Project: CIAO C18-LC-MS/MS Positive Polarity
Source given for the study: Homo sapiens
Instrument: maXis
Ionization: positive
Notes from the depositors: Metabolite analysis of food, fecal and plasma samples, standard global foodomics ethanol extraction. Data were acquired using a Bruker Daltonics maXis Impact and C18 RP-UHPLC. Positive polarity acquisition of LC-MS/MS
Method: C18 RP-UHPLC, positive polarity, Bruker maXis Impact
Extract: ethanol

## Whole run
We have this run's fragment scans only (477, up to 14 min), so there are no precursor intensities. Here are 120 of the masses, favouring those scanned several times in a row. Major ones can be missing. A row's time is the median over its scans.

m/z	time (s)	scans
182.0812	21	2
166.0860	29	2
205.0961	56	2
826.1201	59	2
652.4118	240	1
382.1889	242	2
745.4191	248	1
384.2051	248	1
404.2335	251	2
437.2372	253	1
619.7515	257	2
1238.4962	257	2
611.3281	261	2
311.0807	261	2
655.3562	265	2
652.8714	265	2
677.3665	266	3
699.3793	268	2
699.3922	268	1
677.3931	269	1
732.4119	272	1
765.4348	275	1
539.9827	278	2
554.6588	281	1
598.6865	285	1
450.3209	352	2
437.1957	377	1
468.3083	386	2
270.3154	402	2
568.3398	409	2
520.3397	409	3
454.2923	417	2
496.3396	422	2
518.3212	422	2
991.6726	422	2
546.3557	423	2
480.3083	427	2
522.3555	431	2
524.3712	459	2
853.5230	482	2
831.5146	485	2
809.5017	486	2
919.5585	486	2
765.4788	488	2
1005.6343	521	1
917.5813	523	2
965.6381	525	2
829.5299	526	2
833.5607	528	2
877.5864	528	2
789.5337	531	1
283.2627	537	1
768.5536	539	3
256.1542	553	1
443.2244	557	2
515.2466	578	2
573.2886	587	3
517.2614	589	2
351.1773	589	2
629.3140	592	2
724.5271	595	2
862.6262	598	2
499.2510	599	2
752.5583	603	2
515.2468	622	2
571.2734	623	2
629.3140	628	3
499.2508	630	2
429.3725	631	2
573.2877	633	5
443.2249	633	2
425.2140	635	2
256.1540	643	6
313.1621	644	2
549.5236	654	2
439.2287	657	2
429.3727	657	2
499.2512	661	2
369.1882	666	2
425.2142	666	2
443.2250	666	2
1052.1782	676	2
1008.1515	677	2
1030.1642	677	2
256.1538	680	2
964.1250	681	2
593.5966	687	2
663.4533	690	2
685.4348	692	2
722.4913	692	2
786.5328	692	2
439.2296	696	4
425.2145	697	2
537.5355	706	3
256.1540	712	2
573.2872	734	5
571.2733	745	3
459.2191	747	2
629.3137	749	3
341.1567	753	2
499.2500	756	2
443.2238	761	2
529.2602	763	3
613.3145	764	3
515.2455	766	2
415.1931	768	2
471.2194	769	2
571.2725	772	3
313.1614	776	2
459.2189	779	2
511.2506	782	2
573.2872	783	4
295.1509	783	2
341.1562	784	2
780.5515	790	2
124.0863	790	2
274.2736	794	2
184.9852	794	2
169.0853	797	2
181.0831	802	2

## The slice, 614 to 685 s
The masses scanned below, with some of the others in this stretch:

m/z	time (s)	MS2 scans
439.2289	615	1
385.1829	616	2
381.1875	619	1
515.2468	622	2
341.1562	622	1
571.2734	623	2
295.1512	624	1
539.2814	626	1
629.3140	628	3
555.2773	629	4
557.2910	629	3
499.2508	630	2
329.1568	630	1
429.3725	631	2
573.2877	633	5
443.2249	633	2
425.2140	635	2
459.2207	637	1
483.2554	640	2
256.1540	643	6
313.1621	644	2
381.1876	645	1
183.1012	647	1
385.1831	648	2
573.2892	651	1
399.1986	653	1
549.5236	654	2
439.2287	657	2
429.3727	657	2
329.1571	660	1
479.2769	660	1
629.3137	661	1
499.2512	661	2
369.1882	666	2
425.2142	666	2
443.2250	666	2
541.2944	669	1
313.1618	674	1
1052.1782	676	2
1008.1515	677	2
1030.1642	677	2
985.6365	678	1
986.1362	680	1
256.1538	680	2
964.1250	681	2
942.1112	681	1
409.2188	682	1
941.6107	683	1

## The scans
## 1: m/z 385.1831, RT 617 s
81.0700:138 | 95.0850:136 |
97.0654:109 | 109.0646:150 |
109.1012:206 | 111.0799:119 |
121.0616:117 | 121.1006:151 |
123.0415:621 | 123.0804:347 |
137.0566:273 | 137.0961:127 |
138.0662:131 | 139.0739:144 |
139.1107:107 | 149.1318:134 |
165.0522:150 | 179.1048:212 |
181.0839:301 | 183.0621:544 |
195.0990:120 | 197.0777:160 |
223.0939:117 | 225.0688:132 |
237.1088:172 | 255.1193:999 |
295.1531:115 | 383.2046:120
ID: Ion C17H30NaO8+, likely [M+Na]+ of C17H30O8; structure open. A better scan would help confirm this. Estimated probability 0.71.
Peak formulas, by exact mass:
81.0700 C6H9+
95.0850 C7H11+
97.0654 C6H9O+
109.0646 C7H9O+
109.1012 C8H13+
111.0799 C7H11O+
121.0616 C6H10NaO+
121.1006 C9H13+
137.0961 C9H13O+
139.1107 C9H15O+
149.1318 C11H17+
165.0522 C7H10NaO3+
179.1048 C9H16NaO2+
183.0621 C7H12NaO4+
223.0939 C10H16NaO4+ (C7H14O4 lost)
295.1531 C16H23O5+

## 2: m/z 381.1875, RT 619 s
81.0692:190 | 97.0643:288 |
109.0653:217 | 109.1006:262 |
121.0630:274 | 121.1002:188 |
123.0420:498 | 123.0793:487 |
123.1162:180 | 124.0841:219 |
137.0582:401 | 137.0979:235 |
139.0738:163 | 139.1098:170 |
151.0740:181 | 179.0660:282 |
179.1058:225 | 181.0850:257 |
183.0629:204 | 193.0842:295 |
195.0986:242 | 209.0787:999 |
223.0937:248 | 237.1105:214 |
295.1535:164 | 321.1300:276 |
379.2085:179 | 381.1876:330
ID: Best ion formula, uncertain: C18H30NaO7+. This spectrum alone may not be enough to confirm it. Estimated probability 0.54.
Peak formulas, by exact mass:
81.0692 C6H9+
97.0643 C6H9O+
109.0653 C7H9O+
109.1006 C8H13+
121.0630 C6H10NaO+
121.1002 C9H13+
123.1162 C9H15+
139.0738 C6H12NaO2+
139.1098 C7H16NaO+
179.1058 C11H15O2+
183.0629 C7H12NaO4+ (C11H18O3 lost)
193.0842 C9H14NaO3+ (C9H16O4 lost)
223.0937 C10H16NaO4+ (C8H14O3 lost)
295.1535 C16H23O5+
321.1300 C15H22NaO6+ (C3H8O lost)
381.1876 C18H30NaO7+ precursor

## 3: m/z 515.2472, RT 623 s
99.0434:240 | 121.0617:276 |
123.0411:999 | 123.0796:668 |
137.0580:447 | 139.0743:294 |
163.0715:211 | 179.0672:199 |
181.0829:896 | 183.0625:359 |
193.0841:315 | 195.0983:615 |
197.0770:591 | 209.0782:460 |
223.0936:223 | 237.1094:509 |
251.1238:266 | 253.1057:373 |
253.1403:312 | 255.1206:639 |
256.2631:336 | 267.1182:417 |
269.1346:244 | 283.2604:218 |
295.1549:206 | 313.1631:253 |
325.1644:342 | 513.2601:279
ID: Best ion formula, uncertain: C21H35N6O9+. This spectrum alone may not be enough to confirm it. Estimated probability 0.73.
Peak formulas, by exact mass:
99.0434 C5H7O2+
163.0715 C5H11N2O4+
179.0672 C6H7N6O+
193.0841 C9H11N3O2+•
223.0936 C8H11N6O2+
251.1238 C9H19N2O6+
253.1057 C11H15N3O4+•
253.1403 C10H17N6O2+
283.2604 C14H31N6+
295.1549 C16H23O5+

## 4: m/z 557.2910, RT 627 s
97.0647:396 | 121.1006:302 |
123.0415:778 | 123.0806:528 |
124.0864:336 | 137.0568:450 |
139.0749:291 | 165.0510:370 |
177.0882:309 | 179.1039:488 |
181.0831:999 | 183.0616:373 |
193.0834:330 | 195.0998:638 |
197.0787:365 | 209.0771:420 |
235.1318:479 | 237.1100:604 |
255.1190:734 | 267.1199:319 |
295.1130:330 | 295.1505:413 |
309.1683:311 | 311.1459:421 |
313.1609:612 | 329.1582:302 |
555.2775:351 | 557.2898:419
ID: Small ions: 124.0864 C6H10N3+, 121.1006 C9H13+, 97.0647 C6H9O+. Formula: undetermined. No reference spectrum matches.

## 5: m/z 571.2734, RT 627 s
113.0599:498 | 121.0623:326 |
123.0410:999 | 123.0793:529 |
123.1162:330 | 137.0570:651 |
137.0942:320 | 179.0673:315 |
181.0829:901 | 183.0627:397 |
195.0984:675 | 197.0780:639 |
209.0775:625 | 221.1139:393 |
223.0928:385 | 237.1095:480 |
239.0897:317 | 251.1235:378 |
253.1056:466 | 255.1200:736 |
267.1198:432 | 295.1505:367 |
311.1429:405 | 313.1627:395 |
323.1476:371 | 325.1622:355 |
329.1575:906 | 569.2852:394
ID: Small ions: 123.1162 C9H15+, 113.0599 C6H9O2+. Formula: undetermined. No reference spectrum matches.

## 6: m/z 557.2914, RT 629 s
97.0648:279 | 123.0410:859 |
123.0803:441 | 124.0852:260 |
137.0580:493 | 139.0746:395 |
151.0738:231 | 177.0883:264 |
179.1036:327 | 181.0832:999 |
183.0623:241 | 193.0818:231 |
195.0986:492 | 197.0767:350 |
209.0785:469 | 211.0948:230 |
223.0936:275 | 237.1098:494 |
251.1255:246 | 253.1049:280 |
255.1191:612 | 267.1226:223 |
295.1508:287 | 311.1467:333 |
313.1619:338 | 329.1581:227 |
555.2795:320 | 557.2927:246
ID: Small ions: 97.0648 C6H9O+. Formula: undetermined. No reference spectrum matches.

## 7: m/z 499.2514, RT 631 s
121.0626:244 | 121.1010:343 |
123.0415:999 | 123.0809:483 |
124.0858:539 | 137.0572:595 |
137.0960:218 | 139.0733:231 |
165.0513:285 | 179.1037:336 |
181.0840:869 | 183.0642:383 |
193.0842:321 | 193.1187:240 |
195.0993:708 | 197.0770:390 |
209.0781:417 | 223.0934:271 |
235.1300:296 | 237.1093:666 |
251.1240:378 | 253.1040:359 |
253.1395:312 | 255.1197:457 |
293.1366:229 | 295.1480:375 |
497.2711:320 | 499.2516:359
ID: Small ions: 137.0960 C9H13O+, 121.1010 C9H13+. Formula: undetermined. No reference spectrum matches.

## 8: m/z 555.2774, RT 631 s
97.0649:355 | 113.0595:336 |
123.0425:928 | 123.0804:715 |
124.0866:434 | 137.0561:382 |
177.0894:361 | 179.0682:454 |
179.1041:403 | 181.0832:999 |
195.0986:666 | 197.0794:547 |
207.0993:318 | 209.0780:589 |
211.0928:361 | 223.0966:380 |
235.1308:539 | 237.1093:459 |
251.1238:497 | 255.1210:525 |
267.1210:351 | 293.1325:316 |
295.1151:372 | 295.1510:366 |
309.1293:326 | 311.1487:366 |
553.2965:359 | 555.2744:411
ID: Small ions: 124.0866 C6H10N3+, 113.0595 C6H9O2+, 97.0649 C6H9O+. Formula: undetermined. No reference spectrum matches.

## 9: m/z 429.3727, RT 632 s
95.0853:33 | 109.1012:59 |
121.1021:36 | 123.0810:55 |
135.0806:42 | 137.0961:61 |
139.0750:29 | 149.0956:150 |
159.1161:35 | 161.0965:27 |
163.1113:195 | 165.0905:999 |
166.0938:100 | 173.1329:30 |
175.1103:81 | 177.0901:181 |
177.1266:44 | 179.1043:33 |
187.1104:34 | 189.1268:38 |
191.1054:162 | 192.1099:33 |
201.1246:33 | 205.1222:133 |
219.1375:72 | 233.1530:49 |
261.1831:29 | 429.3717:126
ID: Ion C29H49O2+, likely [M+H]+ of C29H48O2; structure open. Estimated probability 0.72.
Peak formulas, by exact mass:
109.1012 C8H13+
135.0806 C9H11O+
137.0961 C9H13O+
149.0956 C10H13O+
163.1113 C11H15O+
165.0905 C10H13O2+
177.0901 C11H13O2+
177.1266 C12H17O+
205.1222 C13H17O2+
219.1375 C14H19O2+
233.1530 C15H21O2+ (C14H28 lost)
429.3717 C29H49O2+ precursor

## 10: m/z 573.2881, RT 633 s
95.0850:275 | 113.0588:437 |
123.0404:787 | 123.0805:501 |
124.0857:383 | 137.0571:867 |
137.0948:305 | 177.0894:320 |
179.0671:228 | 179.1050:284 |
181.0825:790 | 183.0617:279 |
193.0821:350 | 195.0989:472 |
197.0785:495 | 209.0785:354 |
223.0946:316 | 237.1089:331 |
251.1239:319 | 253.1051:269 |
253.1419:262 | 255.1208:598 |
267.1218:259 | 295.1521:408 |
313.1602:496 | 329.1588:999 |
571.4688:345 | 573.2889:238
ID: Small ions: 95.0850 C7H11+. Formula: undetermined. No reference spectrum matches.

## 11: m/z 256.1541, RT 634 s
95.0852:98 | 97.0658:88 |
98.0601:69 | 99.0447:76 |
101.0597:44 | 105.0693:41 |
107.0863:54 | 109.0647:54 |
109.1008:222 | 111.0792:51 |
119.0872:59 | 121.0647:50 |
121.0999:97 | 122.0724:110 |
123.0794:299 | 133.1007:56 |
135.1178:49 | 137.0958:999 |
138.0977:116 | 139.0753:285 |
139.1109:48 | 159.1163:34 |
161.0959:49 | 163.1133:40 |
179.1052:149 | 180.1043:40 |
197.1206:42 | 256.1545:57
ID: The ion is C13H22NO4+. Estimated probability 0.97.
Peak formulas, by exact mass:
95.0852 C7H11+ (C6H11NO4 lost)
98.0601 C5H8NO+ (C8H14O3 lost)
99.0447 C5H7O2+ (C8H15NO2 lost)
101.0597 C5H9O2+ (C8H13NO2 lost)
105.0693 C8H9+ (C5H13NO4 lost)
107.0863 C8H11+ (C5H11NO4 lost)
109.0647 C7H9O+ (C6H13NO3 lost)
109.1008 C8H13+ (C5H9NO4 lost)
121.0647 C8H9O+ (C5H13NO3 lost)
122.0724 C8H10O+•
133.1007 C10H13+ (C3H9NO4 lost)
137.0958 C9H13O+ (C4H9NO3 lost)
139.0753 C8H11O2+ (C5H11NO2 lost)
139.1109 C9H15O+ (C4H7NO3 lost)
161.0959 C11H13O+
256.1545 C13H22NO4+ precursor

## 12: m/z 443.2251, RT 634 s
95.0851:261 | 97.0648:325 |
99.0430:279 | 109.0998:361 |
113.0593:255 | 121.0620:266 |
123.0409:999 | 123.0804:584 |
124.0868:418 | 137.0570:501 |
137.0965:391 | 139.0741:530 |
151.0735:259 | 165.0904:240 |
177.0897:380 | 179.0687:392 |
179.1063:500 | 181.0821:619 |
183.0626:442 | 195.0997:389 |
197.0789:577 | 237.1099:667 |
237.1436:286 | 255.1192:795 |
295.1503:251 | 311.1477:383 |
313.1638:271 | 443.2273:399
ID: Ion C20H36NaO9+, likely [M+Na]+ of C20H36O9; structure open. Estimated probability 0.71.
Peak formulas, by exact mass:
95.0851 C7H11+
97.0648 C6H9O+
113.0593 C6H9O2+
121.0620 C6H10NaO+
137.0965 C9H13O+
151.0735 C7H12NaO2+
165.0904 C10H13O2+
179.1063 C11H15O2+
183.0626 C7H12NaO4+
295.1503 C14H24NaO5+ (C6H12O4 lost)
313.1638 C16H25O6+
443.2273 C20H36NaO9+ precursor

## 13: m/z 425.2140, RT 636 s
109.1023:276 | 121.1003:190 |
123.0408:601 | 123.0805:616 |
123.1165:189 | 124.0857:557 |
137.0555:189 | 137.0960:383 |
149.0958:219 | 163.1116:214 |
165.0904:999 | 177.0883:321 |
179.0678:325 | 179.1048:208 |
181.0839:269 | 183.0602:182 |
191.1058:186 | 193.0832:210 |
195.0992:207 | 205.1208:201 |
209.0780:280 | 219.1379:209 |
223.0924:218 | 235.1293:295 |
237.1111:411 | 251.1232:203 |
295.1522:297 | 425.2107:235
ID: Ion C20H34NaO8+, likely [M+Na]+ of C20H34O8; structure open. A better scan would help confirm this. Estimated probability 0.83.
Peak formulas, by exact mass:
121.1003 C9H13+
123.1165 C9H15+
137.0960 C9H13O+
149.0958 C10H13O+
163.1116 C11H15O+
165.0904 C10H13O2+
177.0883 C9H14NaO2+
179.0678 C8H12NaO3+
179.1048 C9H16NaO2+
191.1058 C12H15O2+
193.0832 C9H14NaO3+
219.1379 C14H19O2+
235.1293 C12H20NaO3+ (C8H14O5 lost)
295.1522 C14H24NaO5+ (C6H10O3 lost)

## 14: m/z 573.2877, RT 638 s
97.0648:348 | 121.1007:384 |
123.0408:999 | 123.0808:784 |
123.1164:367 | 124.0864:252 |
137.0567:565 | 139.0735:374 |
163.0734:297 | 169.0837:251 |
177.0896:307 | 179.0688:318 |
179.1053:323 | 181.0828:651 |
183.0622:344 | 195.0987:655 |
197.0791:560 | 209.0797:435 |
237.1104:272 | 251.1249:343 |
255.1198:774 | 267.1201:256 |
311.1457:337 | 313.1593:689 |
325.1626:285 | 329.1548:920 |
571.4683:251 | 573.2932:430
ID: Small ions: 123.1164 C9H15+, 121.1007 C9H13+, 97.0648 C6H9O+. Formula: undetermined. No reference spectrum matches.

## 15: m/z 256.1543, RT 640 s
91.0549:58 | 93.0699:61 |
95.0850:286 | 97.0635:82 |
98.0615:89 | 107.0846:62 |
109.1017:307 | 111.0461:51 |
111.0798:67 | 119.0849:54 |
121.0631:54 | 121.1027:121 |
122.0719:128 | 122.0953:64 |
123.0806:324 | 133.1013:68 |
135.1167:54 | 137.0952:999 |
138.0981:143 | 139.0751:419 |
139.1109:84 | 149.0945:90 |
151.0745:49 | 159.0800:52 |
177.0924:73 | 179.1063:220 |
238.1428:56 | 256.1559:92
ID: The ion is C13H22NO4+. Estimated probability 0.97.
Peak formulas, by exact mass:
91.0549 C7H7+ (C6H15NO4 lost)
93.0699 C7H9+ (C6H13NO4 lost)
95.0850 C7H11+ (C6H11NO4 lost)
107.0846 C8H11+ (C5H11NO4 lost)
109.1017 C8H13+ (C5H9NO4 lost)
111.0798 C7H11O+ (C6H11NO3 lost)
119.0849 C9H11+ (C4H11NO4 lost)
122.0719 C8H10O+•
133.1013 C10H13+ (C3H9NO4 lost)
135.1167 C10H15+ (C3H7NO4 lost)
137.0952 C9H13O+ (C4H9NO3 lost)
139.0751 C8H11O2+ (C5H11NO2 lost)
139.1109 C9H15O+ (C4H7NO3 lost)
151.0745 C9H11O2+ (C4H11NO2 lost)
159.0800 C11H11O+
179.1063 C11H15O2+ (C2H7NO2 lost)
238.1428 C13H20NO3+ (H2O lost)
256.1559 C13H22NO4+ precursor

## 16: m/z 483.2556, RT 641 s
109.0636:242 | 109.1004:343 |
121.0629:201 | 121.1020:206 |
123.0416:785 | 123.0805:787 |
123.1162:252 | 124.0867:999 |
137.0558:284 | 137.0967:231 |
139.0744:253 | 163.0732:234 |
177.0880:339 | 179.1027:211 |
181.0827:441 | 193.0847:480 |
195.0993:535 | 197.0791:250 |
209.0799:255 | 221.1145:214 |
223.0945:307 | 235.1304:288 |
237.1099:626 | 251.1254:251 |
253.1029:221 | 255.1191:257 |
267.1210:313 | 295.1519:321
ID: Small ions: 124.0867 C6H10N3+, 123.1162 C9H15+. Formula: undetermined. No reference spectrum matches.

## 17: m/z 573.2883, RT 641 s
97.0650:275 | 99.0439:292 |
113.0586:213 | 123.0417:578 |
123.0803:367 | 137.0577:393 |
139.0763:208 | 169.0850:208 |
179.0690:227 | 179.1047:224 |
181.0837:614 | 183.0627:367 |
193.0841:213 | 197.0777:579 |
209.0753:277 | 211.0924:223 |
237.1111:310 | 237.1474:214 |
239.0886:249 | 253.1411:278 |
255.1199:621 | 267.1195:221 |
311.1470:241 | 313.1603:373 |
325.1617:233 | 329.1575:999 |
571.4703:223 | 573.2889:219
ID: Small ions: 99.0439 C5H7O2+, 97.0650 C6H9O+. Formula: undetermined. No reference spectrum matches.

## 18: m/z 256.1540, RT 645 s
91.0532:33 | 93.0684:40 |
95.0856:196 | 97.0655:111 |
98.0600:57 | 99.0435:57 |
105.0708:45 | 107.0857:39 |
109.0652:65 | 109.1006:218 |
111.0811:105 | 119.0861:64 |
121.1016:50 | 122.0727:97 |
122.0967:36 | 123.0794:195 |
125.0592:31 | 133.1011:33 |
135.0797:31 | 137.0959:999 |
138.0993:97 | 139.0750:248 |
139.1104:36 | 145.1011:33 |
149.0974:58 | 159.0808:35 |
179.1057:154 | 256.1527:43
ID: The ion is C13H22NO4+. Estimated probability 0.97.
Peak formulas, by exact mass:
95.0856 C7H11+ (C6H11NO4 lost)
97.0655 C6H9O+ (C7H13NO3 lost)
98.0600 C5H8NO+ (C8H14O3 lost)
99.0435 C5H7O2+ (C8H15NO2 lost)
109.0652 C7H9O+ (C6H13NO3 lost)
109.1006 C8H13+ (C5H9NO4 lost)
111.0811 C7H11O+ (C6H11NO3 lost)
119.0861 C9H11+ (C4H11NO4 lost)
121.1016 C9H13+ (C4H9NO4 lost)
137.0959 C9H13O+ (C4H9NO3 lost)
139.0750 C8H11O2+ (C5H11NO2 lost)
179.1057 C11H15O2+ (C2H7NO2 lost)
256.1527 C13H22NO4+ precursor

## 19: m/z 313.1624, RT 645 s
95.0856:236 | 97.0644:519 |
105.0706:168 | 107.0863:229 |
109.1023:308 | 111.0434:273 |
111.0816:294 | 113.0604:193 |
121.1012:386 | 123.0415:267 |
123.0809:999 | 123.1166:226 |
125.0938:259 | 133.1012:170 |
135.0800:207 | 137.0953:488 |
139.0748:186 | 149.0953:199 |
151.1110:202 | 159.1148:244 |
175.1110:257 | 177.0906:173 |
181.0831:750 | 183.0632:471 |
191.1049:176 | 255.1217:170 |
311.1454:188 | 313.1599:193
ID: Best ion formula, uncertain: C14H26NaO6+. This spectrum alone may not be enough to confirm it. Estimated probability 0.64.
Peak formulas, by exact mass:
95.0856 C7H11+
97.0644 C6H9O+
105.0706 C8H9+
107.0863 C8H11+
111.0434 C6H7O2+
113.0604 C6H9O2+
121.1012 C9H13+
123.1166 C9H15+ (C5H11NaO6 lost)
125.0938 C6H14NaO+ (C8H12O5 lost)
133.1012 C10H13+
135.0800 C9H11O+
137.0953 C9H13O+
139.0748 C8H11O2+
149.0953 C10H13O+
151.1110 C10H15O+
175.1110 C12H15O+
177.0906 C11H13O2+
183.0632 C7H12NaO4+ (C7H14O2 lost)
191.1049 C10H16NaO2+ (C4H10O4 lost)
313.1599 C14H26NaO6+ precursor

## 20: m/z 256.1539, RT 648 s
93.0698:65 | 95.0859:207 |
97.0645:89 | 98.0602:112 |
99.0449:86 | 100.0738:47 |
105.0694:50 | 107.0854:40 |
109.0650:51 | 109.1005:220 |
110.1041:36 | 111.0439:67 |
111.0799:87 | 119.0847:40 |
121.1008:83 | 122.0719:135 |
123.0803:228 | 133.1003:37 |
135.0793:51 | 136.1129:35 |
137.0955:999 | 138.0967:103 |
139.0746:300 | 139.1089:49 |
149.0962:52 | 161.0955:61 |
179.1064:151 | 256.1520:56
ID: The ion is C13H22NO4+. Estimated probability 0.97.
Peak formulas, by exact mass:
93.0698 C7H9+ (C6H13NO4 lost)
95.0859 C7H11+ (C6H11NO4 lost)
97.0645 C6H9O+ (C7H13NO3 lost)
98.0602 C5H8NO+ (C8H14O3 lost)
99.0449 C5H7O2+ (C8H15NO2 lost)
105.0694 C8H9+ (C5H13NO4 lost)
107.0854 C8H11+ (C5H11NO4 lost)
109.0650 C7H9O+ (C6H13NO3 lost)
109.1005 C8H13+ (C5H9NO4 lost)
111.0439 C6H7O2+ (C7H15NO2 lost)
111.0799 C7H11O+ (C6H11NO3 lost)
121.1008 C9H13+ (C4H9NO4 lost)
122.0719 C8H10O+•
137.0955 C9H13O+ (C4H9NO3 lost)
139.0746 C8H11O2+ (C5H11NO2 lost)
149.0962 C10H13O+ (C3H9NO3 lost)
161.0955 C11H13O+
179.1064 C11H15O2+ (C2H7NO2 lost)
256.1520 C13H22NO4+ precursor

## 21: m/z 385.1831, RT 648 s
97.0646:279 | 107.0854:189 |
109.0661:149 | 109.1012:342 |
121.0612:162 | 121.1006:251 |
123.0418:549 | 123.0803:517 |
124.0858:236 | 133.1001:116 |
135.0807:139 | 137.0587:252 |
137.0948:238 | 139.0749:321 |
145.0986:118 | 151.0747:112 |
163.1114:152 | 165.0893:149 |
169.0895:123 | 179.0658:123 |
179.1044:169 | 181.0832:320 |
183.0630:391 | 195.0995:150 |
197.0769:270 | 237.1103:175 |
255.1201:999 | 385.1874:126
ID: Small ions: 163.1114 C11H15O+, 135.0807 C9H11O+, 121.1006 C9H13+, 109.1012 C8H13+, 107.0854 C8H11+, 97.0646 C6H9O+. Tentative formulas, best first: C17H30NaO8+ 0.23. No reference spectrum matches.

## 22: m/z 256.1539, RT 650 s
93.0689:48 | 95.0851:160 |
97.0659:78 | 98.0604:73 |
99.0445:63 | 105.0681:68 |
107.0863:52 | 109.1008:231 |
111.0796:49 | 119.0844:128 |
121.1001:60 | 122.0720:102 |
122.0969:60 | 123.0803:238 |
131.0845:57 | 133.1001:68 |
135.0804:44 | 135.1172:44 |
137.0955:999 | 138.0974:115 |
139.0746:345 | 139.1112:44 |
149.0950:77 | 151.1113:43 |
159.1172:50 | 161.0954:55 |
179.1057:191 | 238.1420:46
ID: The ion is C13H22NO4+. Estimated probability 0.97.
Peak formulas, by exact mass:
93.0689 C7H9+ (C6H13NO4 lost)
95.0851 C7H11+ (C6H11NO4 lost)
98.0604 C5H8NO+ (C8H14O3 lost)
99.0445 C5H7O2+ (C8H15NO2 lost)
107.0863 C8H11+ (C5H11NO4 lost)
109.1008 C8H13+ (C5H9NO4 lost)
111.0796 C7H11O+ (C6H11NO3 lost)
121.1001 C9H13+ (C4H9NO4 lost)
122.0720 C8H10O+•
122.0969 C8H12N+ (C5H10O4 lost)
131.0845 C10H11+
133.1001 C10H13+ (C3H9NO4 lost)
135.0804 C9H11O+ (C4H11NO3 lost)
135.1172 C10H15+ (C3H7NO4 lost)
137.0955 C9H13O+ (C4H9NO3 lost)
139.0746 C8H11O2+ (C5H11NO2 lost)
139.1112 C9H15O+ (C4H7NO3 lost)
151.1113 C10H15O+ (C3H7NO3 lost)
159.1172 C12H15+
161.0954 C11H13O+
179.1057 C11H15O2+ (C2H7NO2 lost)

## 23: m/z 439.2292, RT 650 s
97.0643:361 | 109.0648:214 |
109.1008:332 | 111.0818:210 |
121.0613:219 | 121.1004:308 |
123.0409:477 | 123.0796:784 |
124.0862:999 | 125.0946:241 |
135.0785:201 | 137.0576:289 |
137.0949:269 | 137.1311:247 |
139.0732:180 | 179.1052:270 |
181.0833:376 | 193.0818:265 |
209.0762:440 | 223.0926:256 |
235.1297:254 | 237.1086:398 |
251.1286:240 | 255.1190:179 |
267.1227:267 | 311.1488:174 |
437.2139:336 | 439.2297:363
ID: Small ions: 124.0862 C6H10N3+, 109.1008 C8H13+, 109.0648 C7H9O+. Formula: undetermined. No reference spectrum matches.

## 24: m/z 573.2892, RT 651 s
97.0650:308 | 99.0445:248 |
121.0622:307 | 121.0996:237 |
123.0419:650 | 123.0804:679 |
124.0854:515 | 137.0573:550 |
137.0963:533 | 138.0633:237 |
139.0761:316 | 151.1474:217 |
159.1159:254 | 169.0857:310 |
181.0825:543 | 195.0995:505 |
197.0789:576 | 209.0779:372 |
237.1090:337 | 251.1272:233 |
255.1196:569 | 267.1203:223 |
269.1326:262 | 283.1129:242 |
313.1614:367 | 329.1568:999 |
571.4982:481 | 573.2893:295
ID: Small ions: 151.1474 C11H19+, 137.0963 C9H13O+, 99.0445 C5H7O2+, 97.0650 C6H9O+. Formula: undetermined. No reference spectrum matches.

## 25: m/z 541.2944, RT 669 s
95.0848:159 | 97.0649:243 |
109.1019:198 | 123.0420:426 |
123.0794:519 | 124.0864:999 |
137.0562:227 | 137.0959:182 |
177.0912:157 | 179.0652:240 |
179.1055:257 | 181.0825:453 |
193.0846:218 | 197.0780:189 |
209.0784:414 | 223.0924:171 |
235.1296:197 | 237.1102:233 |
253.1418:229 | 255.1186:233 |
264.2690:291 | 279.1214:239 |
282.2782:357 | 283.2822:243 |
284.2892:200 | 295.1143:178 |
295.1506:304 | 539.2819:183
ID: Small ions: 137.0959 C9H13O+, 124.0864 C6H10N3+, 97.0649 C6H9O+. Formula: undetermined. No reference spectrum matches.

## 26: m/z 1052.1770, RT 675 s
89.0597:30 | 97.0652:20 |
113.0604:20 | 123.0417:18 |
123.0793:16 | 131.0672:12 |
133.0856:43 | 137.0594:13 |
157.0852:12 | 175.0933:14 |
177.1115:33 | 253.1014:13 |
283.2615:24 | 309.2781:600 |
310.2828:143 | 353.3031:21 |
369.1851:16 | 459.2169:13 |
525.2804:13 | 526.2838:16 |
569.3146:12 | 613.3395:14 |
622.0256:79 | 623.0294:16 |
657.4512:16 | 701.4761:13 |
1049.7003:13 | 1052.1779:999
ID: Small ions: 133.0856 C6H13O3+, 89.0597 C4H9O2+. Formula: undetermined. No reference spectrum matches.

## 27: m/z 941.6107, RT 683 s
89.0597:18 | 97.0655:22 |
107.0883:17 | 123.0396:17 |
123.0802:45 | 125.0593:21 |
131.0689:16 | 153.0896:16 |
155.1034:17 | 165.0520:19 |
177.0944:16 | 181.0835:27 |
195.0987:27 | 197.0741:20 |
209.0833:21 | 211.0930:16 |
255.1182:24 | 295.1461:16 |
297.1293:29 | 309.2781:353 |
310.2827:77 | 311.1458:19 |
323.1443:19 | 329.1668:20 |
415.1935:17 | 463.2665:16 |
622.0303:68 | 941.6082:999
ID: Small ions: 125.0593 C7H9O2+, 89.0597 C4H9O2+. Formula: undetermined. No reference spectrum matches.

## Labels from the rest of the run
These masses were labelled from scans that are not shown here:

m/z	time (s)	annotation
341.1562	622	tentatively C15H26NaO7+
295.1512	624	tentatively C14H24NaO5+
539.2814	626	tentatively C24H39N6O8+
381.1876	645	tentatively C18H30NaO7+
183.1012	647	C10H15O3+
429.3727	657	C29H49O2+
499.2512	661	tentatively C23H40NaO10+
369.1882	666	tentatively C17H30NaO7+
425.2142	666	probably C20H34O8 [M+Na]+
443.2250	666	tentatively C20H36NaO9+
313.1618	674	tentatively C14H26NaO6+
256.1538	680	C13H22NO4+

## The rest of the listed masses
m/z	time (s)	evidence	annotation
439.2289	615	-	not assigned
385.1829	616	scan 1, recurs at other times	probably C17H30O8 [M+Na]+ (perhaps background, or a peak's tail)
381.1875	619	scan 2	tentatively C18H30NaO7+
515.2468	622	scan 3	tentatively C21H35N6O9+
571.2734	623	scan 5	not assigned
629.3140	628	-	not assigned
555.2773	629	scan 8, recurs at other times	not assigned (perhaps background, or a peak's tail)
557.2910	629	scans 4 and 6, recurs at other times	not assigned (perhaps background, or a peak's tail)
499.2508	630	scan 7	not assigned
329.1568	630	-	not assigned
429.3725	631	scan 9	probably C29H48O2 [M+H]+
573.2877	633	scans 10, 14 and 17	not assigned
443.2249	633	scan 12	probably C20H36O9 [M+Na]+
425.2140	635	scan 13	probably C20H34O8 [M+Na]+
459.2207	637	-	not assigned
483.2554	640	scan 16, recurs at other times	not assigned (perhaps background, or a peak's tail)
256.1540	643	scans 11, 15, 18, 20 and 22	C13H22NO4+
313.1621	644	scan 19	tentatively C14H26NaO6+
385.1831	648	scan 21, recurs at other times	not assigned (perhaps background, or a peak's tail)
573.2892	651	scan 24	not assigned
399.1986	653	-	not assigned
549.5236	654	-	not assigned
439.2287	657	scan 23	not assigned
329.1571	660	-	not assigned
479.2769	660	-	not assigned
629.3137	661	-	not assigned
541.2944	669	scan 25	not assigned
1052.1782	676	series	probably an ethoxylated polymer, one of a series with steps of C2H4O
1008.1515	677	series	probably an ethoxylated polymer, one of a series with steps of C2H4O
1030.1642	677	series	probably an ethoxylated polymer, one of a series with steps of C2H4O
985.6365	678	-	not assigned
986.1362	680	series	probably an ethoxylated polymer, one of a series with steps of C2H4O
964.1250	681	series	probably an ethoxylated polymer, one of a series with steps of C2H4O
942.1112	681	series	probably an ethoxylated polymer, one of a series with steps of C2H4O
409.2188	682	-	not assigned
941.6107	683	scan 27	not assigned